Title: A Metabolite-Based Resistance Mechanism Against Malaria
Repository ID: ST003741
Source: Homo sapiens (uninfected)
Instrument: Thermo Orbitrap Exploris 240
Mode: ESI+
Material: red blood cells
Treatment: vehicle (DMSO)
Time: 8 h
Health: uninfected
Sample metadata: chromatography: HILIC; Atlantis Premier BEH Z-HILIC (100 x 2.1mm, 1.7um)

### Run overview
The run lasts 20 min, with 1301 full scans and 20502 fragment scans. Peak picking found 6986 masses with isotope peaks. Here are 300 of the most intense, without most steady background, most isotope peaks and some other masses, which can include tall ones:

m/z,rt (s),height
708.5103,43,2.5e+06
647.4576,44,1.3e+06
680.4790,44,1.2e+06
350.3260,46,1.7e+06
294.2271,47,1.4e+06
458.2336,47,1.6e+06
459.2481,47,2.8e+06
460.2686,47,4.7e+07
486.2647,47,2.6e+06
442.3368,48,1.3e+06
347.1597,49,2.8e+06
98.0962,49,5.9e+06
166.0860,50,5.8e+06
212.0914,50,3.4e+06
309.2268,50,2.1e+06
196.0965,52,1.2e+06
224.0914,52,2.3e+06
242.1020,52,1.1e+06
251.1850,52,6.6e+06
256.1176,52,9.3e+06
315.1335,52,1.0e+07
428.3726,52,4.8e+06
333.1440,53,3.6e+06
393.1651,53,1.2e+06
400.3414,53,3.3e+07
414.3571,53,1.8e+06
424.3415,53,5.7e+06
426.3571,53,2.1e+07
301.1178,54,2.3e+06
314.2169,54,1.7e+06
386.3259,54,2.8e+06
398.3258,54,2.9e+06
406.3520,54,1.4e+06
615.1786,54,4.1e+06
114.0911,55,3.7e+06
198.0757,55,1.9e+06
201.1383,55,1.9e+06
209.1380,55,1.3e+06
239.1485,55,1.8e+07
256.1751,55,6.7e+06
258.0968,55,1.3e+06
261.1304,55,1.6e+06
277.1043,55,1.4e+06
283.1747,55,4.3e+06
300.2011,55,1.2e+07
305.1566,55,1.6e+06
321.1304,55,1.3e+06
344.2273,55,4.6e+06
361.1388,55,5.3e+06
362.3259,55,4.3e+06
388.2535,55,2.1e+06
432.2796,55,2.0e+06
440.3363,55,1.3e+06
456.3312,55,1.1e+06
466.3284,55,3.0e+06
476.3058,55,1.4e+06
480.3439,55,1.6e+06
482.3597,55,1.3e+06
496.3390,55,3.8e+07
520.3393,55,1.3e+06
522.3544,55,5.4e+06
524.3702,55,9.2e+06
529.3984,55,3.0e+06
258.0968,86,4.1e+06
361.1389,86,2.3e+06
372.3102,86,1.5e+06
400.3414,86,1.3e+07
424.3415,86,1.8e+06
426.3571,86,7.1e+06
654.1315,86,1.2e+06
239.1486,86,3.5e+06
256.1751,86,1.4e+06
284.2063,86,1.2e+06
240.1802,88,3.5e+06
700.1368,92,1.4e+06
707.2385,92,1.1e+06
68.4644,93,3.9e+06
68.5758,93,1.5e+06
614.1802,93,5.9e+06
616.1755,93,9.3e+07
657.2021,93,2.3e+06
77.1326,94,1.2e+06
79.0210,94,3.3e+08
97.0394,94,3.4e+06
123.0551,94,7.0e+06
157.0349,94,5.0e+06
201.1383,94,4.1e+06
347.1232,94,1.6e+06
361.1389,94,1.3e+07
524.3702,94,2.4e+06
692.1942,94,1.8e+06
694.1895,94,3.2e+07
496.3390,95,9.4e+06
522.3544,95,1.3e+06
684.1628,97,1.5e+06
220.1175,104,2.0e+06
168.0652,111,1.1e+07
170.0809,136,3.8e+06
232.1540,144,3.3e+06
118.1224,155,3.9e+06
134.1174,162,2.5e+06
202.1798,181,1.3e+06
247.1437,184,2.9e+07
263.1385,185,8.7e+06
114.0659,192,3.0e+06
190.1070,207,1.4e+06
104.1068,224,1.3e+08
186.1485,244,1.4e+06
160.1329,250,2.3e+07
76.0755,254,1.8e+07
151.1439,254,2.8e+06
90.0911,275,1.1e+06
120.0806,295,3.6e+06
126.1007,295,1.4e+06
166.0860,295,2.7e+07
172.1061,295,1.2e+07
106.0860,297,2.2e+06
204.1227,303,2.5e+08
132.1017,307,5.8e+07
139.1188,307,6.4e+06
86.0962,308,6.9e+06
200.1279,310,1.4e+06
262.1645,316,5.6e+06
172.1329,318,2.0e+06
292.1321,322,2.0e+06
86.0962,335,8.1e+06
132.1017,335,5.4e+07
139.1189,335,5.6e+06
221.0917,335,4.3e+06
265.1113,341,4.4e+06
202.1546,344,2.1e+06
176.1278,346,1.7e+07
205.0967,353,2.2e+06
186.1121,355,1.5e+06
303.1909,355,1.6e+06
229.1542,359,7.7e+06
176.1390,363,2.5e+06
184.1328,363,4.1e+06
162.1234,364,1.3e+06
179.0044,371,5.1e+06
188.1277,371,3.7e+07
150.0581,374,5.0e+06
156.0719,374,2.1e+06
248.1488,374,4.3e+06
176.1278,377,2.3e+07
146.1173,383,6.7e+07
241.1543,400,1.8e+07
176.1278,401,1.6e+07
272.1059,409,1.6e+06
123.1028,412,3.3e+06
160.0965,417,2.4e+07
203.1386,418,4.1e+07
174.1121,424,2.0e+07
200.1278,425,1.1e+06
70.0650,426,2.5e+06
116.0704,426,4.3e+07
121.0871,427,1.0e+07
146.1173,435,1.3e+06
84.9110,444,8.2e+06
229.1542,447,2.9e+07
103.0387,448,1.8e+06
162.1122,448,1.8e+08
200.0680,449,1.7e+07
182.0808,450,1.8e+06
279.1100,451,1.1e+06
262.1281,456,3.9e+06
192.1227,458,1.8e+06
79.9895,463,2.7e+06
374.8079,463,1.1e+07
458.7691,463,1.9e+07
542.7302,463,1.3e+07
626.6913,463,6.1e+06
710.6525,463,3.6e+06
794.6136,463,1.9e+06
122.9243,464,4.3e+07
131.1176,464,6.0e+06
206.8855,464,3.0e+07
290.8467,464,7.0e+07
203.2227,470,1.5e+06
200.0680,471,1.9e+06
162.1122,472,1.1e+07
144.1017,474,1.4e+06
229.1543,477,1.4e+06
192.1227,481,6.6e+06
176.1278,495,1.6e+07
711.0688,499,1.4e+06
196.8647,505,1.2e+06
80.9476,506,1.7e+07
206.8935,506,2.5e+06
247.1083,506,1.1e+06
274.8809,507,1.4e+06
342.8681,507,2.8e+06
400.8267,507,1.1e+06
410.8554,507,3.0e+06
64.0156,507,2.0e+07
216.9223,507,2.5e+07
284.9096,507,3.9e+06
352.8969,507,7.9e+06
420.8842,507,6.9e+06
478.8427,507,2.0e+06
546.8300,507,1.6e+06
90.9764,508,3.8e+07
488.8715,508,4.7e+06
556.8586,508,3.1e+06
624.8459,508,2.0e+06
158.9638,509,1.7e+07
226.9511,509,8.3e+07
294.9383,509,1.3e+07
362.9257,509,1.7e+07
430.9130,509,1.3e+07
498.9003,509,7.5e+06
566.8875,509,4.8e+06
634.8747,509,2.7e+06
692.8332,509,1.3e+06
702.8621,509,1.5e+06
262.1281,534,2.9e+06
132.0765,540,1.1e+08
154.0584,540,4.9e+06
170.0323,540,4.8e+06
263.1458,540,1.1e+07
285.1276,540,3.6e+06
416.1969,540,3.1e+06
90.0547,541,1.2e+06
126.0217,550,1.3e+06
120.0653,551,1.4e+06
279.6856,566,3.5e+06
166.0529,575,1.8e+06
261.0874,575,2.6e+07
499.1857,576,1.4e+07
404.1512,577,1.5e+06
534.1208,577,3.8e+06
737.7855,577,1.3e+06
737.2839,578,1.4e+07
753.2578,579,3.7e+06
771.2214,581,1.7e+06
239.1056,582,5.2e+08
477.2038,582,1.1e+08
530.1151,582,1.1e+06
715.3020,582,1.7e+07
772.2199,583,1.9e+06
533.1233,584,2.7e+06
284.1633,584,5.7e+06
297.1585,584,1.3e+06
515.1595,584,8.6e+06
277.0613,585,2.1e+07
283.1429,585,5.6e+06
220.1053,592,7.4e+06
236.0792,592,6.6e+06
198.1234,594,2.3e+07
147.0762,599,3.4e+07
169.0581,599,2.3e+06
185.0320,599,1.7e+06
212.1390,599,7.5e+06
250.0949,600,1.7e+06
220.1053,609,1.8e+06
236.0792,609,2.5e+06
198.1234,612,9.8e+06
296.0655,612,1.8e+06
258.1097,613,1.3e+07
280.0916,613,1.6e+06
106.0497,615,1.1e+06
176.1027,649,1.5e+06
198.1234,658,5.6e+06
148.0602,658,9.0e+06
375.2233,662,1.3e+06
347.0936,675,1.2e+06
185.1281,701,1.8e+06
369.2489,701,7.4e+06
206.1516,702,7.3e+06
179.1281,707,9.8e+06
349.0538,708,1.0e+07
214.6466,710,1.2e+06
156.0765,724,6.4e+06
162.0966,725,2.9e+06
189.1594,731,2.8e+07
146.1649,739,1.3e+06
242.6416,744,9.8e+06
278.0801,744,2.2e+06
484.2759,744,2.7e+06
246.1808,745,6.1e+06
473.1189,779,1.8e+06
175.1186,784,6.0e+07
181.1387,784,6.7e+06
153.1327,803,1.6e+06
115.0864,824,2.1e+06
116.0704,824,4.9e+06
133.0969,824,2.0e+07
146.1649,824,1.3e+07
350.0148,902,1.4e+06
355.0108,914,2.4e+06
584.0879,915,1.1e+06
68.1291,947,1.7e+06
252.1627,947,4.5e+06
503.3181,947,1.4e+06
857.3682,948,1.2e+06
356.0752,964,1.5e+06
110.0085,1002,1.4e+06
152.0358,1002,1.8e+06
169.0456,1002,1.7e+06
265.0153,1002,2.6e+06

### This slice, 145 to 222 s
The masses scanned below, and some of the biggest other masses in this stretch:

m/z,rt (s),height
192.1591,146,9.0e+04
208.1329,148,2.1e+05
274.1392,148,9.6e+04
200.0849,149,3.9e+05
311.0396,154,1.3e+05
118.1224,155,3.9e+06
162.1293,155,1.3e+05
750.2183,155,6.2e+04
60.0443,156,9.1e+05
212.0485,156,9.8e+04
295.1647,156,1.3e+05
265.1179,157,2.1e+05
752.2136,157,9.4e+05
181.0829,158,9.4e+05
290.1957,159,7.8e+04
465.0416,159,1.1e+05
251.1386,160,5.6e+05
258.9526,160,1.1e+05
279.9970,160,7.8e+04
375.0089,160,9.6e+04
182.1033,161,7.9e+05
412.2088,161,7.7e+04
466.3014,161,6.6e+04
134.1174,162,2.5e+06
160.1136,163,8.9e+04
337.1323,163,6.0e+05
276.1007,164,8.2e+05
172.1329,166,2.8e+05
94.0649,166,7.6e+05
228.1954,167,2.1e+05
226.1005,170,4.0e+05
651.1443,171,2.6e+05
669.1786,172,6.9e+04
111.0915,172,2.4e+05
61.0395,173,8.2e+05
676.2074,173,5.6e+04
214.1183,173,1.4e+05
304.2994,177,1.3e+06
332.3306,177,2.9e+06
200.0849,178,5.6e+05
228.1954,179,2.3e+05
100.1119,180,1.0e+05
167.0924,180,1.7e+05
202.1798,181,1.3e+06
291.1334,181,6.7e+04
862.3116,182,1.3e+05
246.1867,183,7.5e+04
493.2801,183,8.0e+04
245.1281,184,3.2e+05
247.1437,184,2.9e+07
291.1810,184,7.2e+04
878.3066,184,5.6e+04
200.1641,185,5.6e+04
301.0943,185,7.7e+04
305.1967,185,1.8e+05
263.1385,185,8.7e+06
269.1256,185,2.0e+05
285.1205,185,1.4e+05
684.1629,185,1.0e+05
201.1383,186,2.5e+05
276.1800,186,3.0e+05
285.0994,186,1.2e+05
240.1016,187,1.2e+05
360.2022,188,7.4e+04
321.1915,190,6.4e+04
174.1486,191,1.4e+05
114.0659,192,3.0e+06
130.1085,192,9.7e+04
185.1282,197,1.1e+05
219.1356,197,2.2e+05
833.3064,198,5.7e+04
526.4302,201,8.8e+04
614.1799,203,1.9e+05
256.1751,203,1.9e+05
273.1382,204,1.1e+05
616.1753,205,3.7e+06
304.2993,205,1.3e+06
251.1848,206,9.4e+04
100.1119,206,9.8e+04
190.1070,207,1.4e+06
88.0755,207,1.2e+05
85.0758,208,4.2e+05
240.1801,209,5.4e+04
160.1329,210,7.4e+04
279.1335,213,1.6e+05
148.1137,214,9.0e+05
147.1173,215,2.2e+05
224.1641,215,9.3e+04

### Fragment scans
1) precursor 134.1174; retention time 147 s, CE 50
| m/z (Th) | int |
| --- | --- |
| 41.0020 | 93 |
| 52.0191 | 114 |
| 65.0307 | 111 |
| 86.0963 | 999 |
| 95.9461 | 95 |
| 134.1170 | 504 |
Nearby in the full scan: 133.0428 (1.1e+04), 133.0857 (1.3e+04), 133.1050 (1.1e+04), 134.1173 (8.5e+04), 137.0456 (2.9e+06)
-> Ion formula C6H16NO2+; adduct and structure open.

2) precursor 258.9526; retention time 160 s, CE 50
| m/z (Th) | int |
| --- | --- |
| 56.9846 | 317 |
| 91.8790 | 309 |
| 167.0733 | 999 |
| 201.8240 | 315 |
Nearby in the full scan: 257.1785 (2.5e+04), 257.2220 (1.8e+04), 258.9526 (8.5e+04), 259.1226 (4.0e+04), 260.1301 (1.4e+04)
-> Likely inorganic or metal-containing ion.

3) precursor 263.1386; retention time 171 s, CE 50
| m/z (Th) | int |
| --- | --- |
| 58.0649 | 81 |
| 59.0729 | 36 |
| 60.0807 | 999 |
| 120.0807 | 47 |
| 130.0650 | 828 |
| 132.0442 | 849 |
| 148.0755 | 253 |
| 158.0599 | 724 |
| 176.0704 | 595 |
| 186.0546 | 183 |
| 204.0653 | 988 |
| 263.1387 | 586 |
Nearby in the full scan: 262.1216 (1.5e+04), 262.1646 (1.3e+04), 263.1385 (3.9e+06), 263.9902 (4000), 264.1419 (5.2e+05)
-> Ion formula C14H19N2O3+; adduct and structure open.

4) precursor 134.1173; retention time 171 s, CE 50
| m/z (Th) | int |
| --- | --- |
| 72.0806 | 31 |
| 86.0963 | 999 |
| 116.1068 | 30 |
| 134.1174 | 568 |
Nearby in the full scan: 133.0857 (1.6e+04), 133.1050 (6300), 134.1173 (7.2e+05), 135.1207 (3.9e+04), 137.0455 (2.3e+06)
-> Ion formula C6H16NO2+; adduct and structure open. Class: Organonitrogen compounds.

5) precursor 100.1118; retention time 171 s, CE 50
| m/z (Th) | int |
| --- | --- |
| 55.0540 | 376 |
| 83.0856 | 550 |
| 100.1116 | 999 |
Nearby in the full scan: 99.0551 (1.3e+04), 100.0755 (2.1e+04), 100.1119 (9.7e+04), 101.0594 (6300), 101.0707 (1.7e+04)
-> Ion formula C6H14N+; adduct and structure open.

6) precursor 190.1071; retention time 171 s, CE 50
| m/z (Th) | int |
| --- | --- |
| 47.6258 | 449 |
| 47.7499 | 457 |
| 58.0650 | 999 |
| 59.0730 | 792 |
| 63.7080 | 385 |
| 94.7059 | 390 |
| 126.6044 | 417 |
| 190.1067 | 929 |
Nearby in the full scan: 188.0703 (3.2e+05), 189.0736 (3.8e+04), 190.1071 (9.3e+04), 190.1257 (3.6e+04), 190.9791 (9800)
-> Ion formula C8H16NO4+; adduct and structure open.

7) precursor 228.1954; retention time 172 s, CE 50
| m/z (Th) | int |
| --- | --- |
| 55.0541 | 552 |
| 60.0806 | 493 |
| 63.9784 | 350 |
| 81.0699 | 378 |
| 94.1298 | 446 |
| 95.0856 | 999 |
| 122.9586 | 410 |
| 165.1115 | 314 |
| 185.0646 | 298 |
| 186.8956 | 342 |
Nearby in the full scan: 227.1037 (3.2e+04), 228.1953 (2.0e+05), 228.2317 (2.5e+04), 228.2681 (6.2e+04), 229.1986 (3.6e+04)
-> Ion formula C13H26NO2+; adduct and structure open.

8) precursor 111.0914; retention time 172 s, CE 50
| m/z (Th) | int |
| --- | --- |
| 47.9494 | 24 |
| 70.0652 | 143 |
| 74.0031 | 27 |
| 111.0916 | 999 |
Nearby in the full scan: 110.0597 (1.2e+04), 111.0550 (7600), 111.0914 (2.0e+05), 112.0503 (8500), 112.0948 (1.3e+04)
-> Ion formula C6H11N2+; adduct and structure open.

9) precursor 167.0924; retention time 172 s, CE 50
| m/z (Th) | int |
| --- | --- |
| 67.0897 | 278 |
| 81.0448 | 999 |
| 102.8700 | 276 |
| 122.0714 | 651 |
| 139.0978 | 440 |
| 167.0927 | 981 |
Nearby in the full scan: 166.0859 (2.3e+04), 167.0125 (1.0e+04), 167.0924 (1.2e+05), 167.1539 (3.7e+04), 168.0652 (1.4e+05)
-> Likely formula C7H10N4O ([M+H]+, ion C7H11N4O+).
Structure candidates for C7H10N4O [M+H]+, most likely first:
  0.37 4-amino-5-formamidomethyl-2-methylpyrimidine, Cc1ncc(CNC=O)c(N)n1
  0.09 3-methyl-7,8-dihydro-4H-imidazo[4,5-d][1,3]diazepin-8-ol, Cn1cnc2c1NC=NCC2O
  0.07 Cc1cnc(CNC=O)nc1N (in silico)
  0.47 other

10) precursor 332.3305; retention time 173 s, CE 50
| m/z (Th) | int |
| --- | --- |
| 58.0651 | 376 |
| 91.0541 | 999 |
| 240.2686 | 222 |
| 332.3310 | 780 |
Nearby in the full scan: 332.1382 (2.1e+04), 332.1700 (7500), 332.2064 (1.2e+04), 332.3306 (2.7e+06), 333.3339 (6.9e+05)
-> Benzyl-dimethyl-tetradecylammonium, CCCCCCCCCCCCCC[N+](C)(C)Cc1ccccc1 or a close isomer (C23H42N, [M]+). Class: Benzene and substituted derivatives.

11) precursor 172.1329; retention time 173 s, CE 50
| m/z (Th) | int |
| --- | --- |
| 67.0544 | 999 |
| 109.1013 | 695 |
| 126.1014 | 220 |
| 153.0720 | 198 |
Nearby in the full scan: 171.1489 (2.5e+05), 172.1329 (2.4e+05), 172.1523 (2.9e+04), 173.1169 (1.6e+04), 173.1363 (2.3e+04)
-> Ion formula C9H18NO2+; adduct and structure open. Class: Carboxylic acids and derivatives.

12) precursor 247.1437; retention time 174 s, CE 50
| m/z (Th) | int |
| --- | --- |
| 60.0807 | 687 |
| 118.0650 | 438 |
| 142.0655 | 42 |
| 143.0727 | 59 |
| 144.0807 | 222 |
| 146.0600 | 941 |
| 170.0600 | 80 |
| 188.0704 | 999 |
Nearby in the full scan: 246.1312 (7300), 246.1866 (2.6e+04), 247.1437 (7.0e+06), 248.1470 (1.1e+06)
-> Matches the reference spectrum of Hypaphorine. Formula C14H18N2O2, ion [M+H]+, structure C[N+](C)(C)C(Cc1c[nH]c2ccccc12)C(=O)[O-]. Class: Carboxylic acids and derivatives.

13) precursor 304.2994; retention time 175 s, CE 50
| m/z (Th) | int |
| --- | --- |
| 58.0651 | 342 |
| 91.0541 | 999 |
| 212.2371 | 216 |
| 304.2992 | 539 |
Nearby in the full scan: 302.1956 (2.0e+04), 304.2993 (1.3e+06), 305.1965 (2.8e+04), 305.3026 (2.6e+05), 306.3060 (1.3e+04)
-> Benzododecinium, CCCCCCCCCCCC[N+](C)(C)Cc1ccccc1 or a close isomer (C21H38N, [M]+). Class: Benzene and substituted derivatives.

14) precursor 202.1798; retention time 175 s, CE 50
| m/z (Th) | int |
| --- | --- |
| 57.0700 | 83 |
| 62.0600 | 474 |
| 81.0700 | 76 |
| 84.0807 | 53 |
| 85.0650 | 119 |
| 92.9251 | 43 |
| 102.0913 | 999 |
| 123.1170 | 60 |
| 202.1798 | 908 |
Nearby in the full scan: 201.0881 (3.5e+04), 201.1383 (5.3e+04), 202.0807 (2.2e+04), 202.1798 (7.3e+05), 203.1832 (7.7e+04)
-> Neutral formula C11H23NO2 ([M+H]+); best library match 4-Hydroxy-1-(2-hydroxyethyl)-2,2,6,6-tetramethylpiperidine, SMILES CC1(C)CC(O)CC(C)(C)N1CCO.

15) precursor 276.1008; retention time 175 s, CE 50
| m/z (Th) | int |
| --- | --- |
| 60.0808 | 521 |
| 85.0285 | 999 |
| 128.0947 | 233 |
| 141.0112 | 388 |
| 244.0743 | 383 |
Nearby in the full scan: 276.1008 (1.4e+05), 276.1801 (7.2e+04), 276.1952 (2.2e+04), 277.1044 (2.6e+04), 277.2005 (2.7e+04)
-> Tentative composition C10H18N3O4S+.

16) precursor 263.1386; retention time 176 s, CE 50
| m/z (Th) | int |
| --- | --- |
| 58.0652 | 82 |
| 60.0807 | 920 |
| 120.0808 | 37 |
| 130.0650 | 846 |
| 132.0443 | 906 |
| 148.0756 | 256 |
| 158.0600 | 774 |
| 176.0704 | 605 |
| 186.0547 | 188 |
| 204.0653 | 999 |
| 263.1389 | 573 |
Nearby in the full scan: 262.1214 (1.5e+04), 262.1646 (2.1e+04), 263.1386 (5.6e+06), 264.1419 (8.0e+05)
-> Ion formula C14H19N2O3+; adduct and structure open.

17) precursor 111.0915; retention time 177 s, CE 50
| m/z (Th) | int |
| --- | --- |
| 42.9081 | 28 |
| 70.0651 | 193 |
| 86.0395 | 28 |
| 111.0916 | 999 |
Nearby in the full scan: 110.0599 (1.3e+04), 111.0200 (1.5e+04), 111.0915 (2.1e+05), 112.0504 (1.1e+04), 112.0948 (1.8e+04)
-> Ion formula C6H11N2+; adduct and structure open.

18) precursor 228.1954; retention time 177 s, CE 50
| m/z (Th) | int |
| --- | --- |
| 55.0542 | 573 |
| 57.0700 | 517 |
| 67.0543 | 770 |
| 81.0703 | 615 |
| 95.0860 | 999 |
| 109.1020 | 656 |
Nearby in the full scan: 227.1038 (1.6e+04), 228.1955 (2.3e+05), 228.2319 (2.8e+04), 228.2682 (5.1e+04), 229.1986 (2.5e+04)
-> Ion formula C13H26NO2+; adduct and structure open.

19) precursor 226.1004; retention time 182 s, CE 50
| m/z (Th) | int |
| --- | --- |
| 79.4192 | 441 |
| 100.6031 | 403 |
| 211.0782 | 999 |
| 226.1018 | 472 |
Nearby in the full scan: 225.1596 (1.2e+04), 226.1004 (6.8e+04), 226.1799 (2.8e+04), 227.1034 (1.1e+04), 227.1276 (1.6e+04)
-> Likely formula C10H15N3OS ([M+H]+, ion C10H16N3OS+). A better scan would help confirm this.

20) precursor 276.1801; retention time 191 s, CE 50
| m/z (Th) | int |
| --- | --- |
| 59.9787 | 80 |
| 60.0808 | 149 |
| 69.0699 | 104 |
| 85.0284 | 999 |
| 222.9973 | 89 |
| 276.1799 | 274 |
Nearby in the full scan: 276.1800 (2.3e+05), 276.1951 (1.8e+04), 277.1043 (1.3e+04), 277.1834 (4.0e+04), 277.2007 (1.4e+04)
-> Lipid: CAR 6:0;O (C13H25NO5, [M+H]+).

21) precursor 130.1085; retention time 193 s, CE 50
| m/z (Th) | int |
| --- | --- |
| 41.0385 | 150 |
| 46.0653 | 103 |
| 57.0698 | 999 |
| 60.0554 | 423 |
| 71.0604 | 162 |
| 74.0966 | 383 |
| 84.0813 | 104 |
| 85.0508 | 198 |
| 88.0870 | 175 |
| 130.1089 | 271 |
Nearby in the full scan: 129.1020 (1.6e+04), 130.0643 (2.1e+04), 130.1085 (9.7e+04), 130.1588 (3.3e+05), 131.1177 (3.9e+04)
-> Likely formula C4H11N5 ([M+H]+, ion C4H12N5+). The spectrum may be mixed.

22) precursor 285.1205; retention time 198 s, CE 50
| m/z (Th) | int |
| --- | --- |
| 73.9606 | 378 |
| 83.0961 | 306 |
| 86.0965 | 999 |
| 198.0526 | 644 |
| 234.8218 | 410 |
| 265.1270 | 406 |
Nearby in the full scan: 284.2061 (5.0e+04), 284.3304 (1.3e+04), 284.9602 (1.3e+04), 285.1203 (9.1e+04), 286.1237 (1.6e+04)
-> This mass peaks at the same time as that of scan 3, and together they fit one molecule, C14H18N2O3, as [M+H]+ there and [M+Na]+ here. The ion is then C14H18N2NaO3+.

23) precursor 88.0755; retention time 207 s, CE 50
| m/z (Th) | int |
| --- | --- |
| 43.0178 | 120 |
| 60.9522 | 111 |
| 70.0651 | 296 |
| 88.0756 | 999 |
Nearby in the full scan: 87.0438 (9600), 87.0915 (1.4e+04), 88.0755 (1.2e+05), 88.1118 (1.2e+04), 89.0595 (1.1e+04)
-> Likely formula C4H9NO ([M+H]+, ion C4H10NO+).
Structure candidates for C4H9NO [M+H]+, most likely first:
  0.11 3-aminobut-3-en-2-ol, C=C(N)C(C)O
  0.07 2-(1-Aziridinyl)ethanol, OCCN1CC1
  0.04 (1-methylaziridin-2-yl)methanol, CN1CC1CO
  0.78 other

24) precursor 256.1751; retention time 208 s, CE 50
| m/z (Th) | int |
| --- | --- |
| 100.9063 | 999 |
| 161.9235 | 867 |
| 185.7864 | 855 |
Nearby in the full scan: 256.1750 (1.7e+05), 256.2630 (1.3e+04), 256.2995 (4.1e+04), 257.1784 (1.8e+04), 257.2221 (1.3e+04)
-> Ion formula C10H26NO6+; adduct and structure open. Another ion of the same compound would help confirm this. Much of the strong signal is not assigned to this ion.

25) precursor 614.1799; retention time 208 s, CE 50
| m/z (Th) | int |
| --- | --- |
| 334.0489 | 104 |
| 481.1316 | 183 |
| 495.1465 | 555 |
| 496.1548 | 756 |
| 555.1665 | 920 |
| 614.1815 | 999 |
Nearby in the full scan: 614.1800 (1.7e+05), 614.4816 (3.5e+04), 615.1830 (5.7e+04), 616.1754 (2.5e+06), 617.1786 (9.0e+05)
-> Tentative formulas, best first: C37H28NO8+ 0.42.

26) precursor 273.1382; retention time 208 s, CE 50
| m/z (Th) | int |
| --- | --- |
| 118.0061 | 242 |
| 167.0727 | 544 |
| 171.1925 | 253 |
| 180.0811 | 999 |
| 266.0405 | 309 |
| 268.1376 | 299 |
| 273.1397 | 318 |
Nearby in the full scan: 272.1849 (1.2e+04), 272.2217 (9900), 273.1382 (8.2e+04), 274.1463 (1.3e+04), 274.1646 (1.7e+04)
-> Ion formula C19H17N2+; adduct and structure open. A better scan would help confirm this.
Structure candidates for C19H16N2 [M+H]+, most likely first:
  0.07 9-(2-pyridin-2-ylethyl)carbazole, c1ccc(CCn2c3ccccc3c3ccccc32)nc1
  0.05 9-(2-pyridin-4-ylethyl)carbazole, c1ccc2c(c1)c1ccccc1n2CCc1ccncc1
  0.88 other

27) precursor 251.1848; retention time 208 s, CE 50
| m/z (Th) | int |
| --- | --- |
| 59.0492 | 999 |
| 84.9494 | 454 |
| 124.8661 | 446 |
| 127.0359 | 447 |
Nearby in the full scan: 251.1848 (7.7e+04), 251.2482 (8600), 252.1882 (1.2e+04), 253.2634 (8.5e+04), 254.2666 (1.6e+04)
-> Tentative composition C12H27O5+. Much of the strong signal is not assigned to this ion.

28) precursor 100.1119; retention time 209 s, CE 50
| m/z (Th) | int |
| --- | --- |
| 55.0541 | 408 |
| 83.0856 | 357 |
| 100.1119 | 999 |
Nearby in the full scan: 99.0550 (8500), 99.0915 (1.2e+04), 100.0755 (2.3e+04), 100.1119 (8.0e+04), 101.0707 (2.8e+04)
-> Ion formula C6H14N+; adduct and structure open.

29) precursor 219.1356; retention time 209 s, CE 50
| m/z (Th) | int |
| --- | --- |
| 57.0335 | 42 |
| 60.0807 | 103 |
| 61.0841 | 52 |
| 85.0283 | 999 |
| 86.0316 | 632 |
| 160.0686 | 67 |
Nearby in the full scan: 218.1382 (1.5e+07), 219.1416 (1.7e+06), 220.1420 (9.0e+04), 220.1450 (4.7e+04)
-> No confident match or formula. The spectrum may be mixed.

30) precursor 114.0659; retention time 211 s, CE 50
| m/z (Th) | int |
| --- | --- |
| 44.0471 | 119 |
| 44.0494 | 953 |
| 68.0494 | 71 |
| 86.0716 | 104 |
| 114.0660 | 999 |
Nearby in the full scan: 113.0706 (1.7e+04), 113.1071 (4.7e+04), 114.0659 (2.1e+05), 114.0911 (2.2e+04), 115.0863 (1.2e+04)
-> Likely formula C4H7N3O ([M+H]+, ion C4H8N3O+).
Structure candidates for C4H7N3O [M+H]+, most likely first:
  0.14 Creatinine, CN1CC(=O)NC1=N
  0.86 other

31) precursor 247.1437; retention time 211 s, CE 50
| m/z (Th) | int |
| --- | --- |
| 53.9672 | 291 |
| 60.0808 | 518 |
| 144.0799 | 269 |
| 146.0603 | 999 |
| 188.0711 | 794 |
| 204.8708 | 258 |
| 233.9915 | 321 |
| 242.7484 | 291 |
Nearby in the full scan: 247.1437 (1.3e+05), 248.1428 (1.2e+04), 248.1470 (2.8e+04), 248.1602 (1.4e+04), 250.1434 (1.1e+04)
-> Ion formula C14H19N2O2+; adduct and structure open.

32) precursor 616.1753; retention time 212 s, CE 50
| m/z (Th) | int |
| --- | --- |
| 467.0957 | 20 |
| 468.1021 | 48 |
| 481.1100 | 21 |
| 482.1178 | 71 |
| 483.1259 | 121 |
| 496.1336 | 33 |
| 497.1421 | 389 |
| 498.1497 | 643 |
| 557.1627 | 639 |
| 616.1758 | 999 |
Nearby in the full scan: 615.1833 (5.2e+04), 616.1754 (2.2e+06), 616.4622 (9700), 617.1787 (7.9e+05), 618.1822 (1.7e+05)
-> Tentative formulas, best first: C24H36NNaO14P+ 0.13.

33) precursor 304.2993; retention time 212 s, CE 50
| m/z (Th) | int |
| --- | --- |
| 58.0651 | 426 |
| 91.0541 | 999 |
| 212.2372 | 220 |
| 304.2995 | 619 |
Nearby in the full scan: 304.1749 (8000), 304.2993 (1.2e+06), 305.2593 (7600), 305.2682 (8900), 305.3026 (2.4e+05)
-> Benzododecinium, CCCCCCCCCCCC[N+](C)(C)Cc1ccccc1 or a close isomer (C21H38N, [M]+). Class: Benzene and substituted derivatives.

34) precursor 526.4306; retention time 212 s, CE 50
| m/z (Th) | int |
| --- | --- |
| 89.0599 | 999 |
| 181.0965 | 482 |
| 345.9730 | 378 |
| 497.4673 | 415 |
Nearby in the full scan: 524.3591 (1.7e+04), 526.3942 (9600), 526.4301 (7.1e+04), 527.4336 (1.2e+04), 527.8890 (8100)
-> Tentative composition C27H60NO8+. A better scan would help confirm this. Much of the strong signal is not assigned to this ion.

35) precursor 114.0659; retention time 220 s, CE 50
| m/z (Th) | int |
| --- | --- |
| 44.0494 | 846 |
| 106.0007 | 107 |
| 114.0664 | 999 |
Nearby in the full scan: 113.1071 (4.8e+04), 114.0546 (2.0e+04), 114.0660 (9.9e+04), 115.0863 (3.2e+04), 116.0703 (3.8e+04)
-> Likely formula C4H7N3O ([M+H]+, ion C4H8N3O+). A better scan would help confirm this.
Structure candidates for C4H7N3O [M+H]+, most likely first:
  0.33 Creatinine, CN1CC(=O)NC1=N
  0.67 other

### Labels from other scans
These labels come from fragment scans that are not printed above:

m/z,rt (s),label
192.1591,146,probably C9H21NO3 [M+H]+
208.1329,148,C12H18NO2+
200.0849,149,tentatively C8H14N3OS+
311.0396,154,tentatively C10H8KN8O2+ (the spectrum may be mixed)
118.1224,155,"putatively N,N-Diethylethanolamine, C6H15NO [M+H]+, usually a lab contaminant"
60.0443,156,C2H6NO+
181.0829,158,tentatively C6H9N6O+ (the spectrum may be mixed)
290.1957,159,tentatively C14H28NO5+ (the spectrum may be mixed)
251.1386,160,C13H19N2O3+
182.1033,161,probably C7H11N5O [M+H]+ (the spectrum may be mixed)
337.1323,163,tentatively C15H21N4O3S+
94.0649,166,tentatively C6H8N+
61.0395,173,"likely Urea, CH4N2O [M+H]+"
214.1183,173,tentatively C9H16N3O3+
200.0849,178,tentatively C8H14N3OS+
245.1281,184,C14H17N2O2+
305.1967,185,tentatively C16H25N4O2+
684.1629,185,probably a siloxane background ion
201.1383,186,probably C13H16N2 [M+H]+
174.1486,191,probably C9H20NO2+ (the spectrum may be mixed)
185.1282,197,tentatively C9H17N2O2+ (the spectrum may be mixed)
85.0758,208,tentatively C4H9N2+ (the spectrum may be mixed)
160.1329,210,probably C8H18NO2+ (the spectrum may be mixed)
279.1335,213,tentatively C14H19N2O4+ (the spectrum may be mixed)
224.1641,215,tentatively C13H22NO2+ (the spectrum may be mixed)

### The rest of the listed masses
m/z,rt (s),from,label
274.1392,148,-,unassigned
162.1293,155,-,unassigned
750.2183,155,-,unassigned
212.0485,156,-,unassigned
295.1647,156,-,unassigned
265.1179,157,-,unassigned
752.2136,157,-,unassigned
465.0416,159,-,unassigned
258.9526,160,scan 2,probably an inorganic or metal-containing ion
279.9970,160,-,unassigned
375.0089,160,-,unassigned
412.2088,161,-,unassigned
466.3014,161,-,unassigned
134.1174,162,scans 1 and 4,C6H16NO2+
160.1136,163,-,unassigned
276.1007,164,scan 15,tentatively C10H18N3O4S+
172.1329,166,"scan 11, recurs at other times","C9H18NO2+ (perhaps background, or a peak's tail)"
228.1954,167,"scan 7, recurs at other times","C13H26NO2+ (perhaps background, or a peak's tail)"
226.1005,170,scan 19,probably C10H15N3OS [M+H]+
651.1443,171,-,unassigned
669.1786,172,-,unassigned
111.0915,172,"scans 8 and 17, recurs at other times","C6H11N2+ (perhaps background, or a peak's tail)"
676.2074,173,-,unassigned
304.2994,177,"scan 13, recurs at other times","Benzododecinium or an isomer, C21H38N [M]+, usually a lab contaminant (perhaps background, or a peak's tail)"
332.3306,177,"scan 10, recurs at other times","Benzyl-dimethyl-tetradecylammonium or an isomer, C23H42N [M]+, usually a lab contaminant (perhaps background, or a peak's tail)"
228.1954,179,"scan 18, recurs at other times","C13H26NO2+ (perhaps background, or a peak's tail)"
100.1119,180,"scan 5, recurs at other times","C6H14N+ (perhaps background, or a peak's tail)"
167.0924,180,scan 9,probably C7H10N4O [M+H]+
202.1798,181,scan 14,"putatively 4-Hydroxy-1-(2-hydroxyethyl)-2,2,6,6-tetramethylpiperidine, C11H23NO2 [M+H]+, usually a lab contaminant"
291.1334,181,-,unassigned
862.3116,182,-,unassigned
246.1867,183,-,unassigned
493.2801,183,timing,probably [2M+H]+ of the molecule that gives 247.1437 (putatively Hypaphorine)
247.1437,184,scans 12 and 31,"putatively Hypaphorine, C14H18N2O2 [M+H]+"
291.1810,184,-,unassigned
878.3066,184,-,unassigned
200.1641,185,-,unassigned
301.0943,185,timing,probably [M+K]+ of the molecule that gives 263.1385 (C14H18N2O3)
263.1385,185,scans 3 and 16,"C14H19N2O3+, which with 285.1205 and 301.0943 fits [M+H]+ of C14H18N2O3"
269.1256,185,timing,probably [M+Na]+ of the molecule that gives 247.1437 (putatively Hypaphorine)
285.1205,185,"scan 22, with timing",probably [M+Na]+ of the molecule that gives 263.1385 (C14H18N2O3)
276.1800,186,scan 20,"CAR 6:0;O, C13H25NO5 [M+H]+"
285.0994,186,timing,probably [M+K]+ of the molecule that gives 247.1437 (putatively Hypaphorine)
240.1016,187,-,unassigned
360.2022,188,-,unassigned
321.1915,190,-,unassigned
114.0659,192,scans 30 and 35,probably C4H7N3O [M+H]+
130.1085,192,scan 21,probably C4H11N5 [M+H]+ (the spectrum may be mixed)
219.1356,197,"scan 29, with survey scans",probably an isotope peak of 218.1383
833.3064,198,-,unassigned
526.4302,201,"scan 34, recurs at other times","tentatively C27H60NO8+ (the spectrum may be mixed) (perhaps background, or a peak's tail)"
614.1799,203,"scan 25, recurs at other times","unassigned (perhaps background, or a peak's tail)"
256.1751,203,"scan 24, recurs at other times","probably C10H26NO6+ (the spectrum may be mixed) (perhaps background, or a peak's tail)"
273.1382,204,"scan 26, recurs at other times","probably C19H17N2+ (perhaps background, or a peak's tail)"
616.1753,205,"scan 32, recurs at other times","unassigned (perhaps background, or a peak's tail)"
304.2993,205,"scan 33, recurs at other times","Benzododecinium or an isomer, C21H38N [M]+, usually a lab contaminant (perhaps background, or a peak's tail)"
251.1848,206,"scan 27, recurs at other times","tentatively C12H27O5+ (the spectrum may be mixed) (perhaps background, or a peak's tail)"
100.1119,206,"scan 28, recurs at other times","C6H14N+ (perhaps background, or a peak's tail)"
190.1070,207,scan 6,probably C8H16NO4+
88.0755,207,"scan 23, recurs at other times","probably C4H9NO [M+H]+ (perhaps background, or a peak's tail)"
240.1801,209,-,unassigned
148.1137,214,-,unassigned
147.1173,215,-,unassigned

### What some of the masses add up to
- At 184 s, 4 masses probably come from one molecule, putatively Hypaphorine (C14H18N2O2): 247.1437 [M+H]+, 269.1256 [M+Na]+, 285.0994 [M+K]+ and 493.2801 [2M+H]+.
- At 185 s, 3 masses probably come from one molecule, C14H18N2O3: 263.1385 [M+H]+, 285.1205 [M+Na]+ and 301.0943 [M+K]+.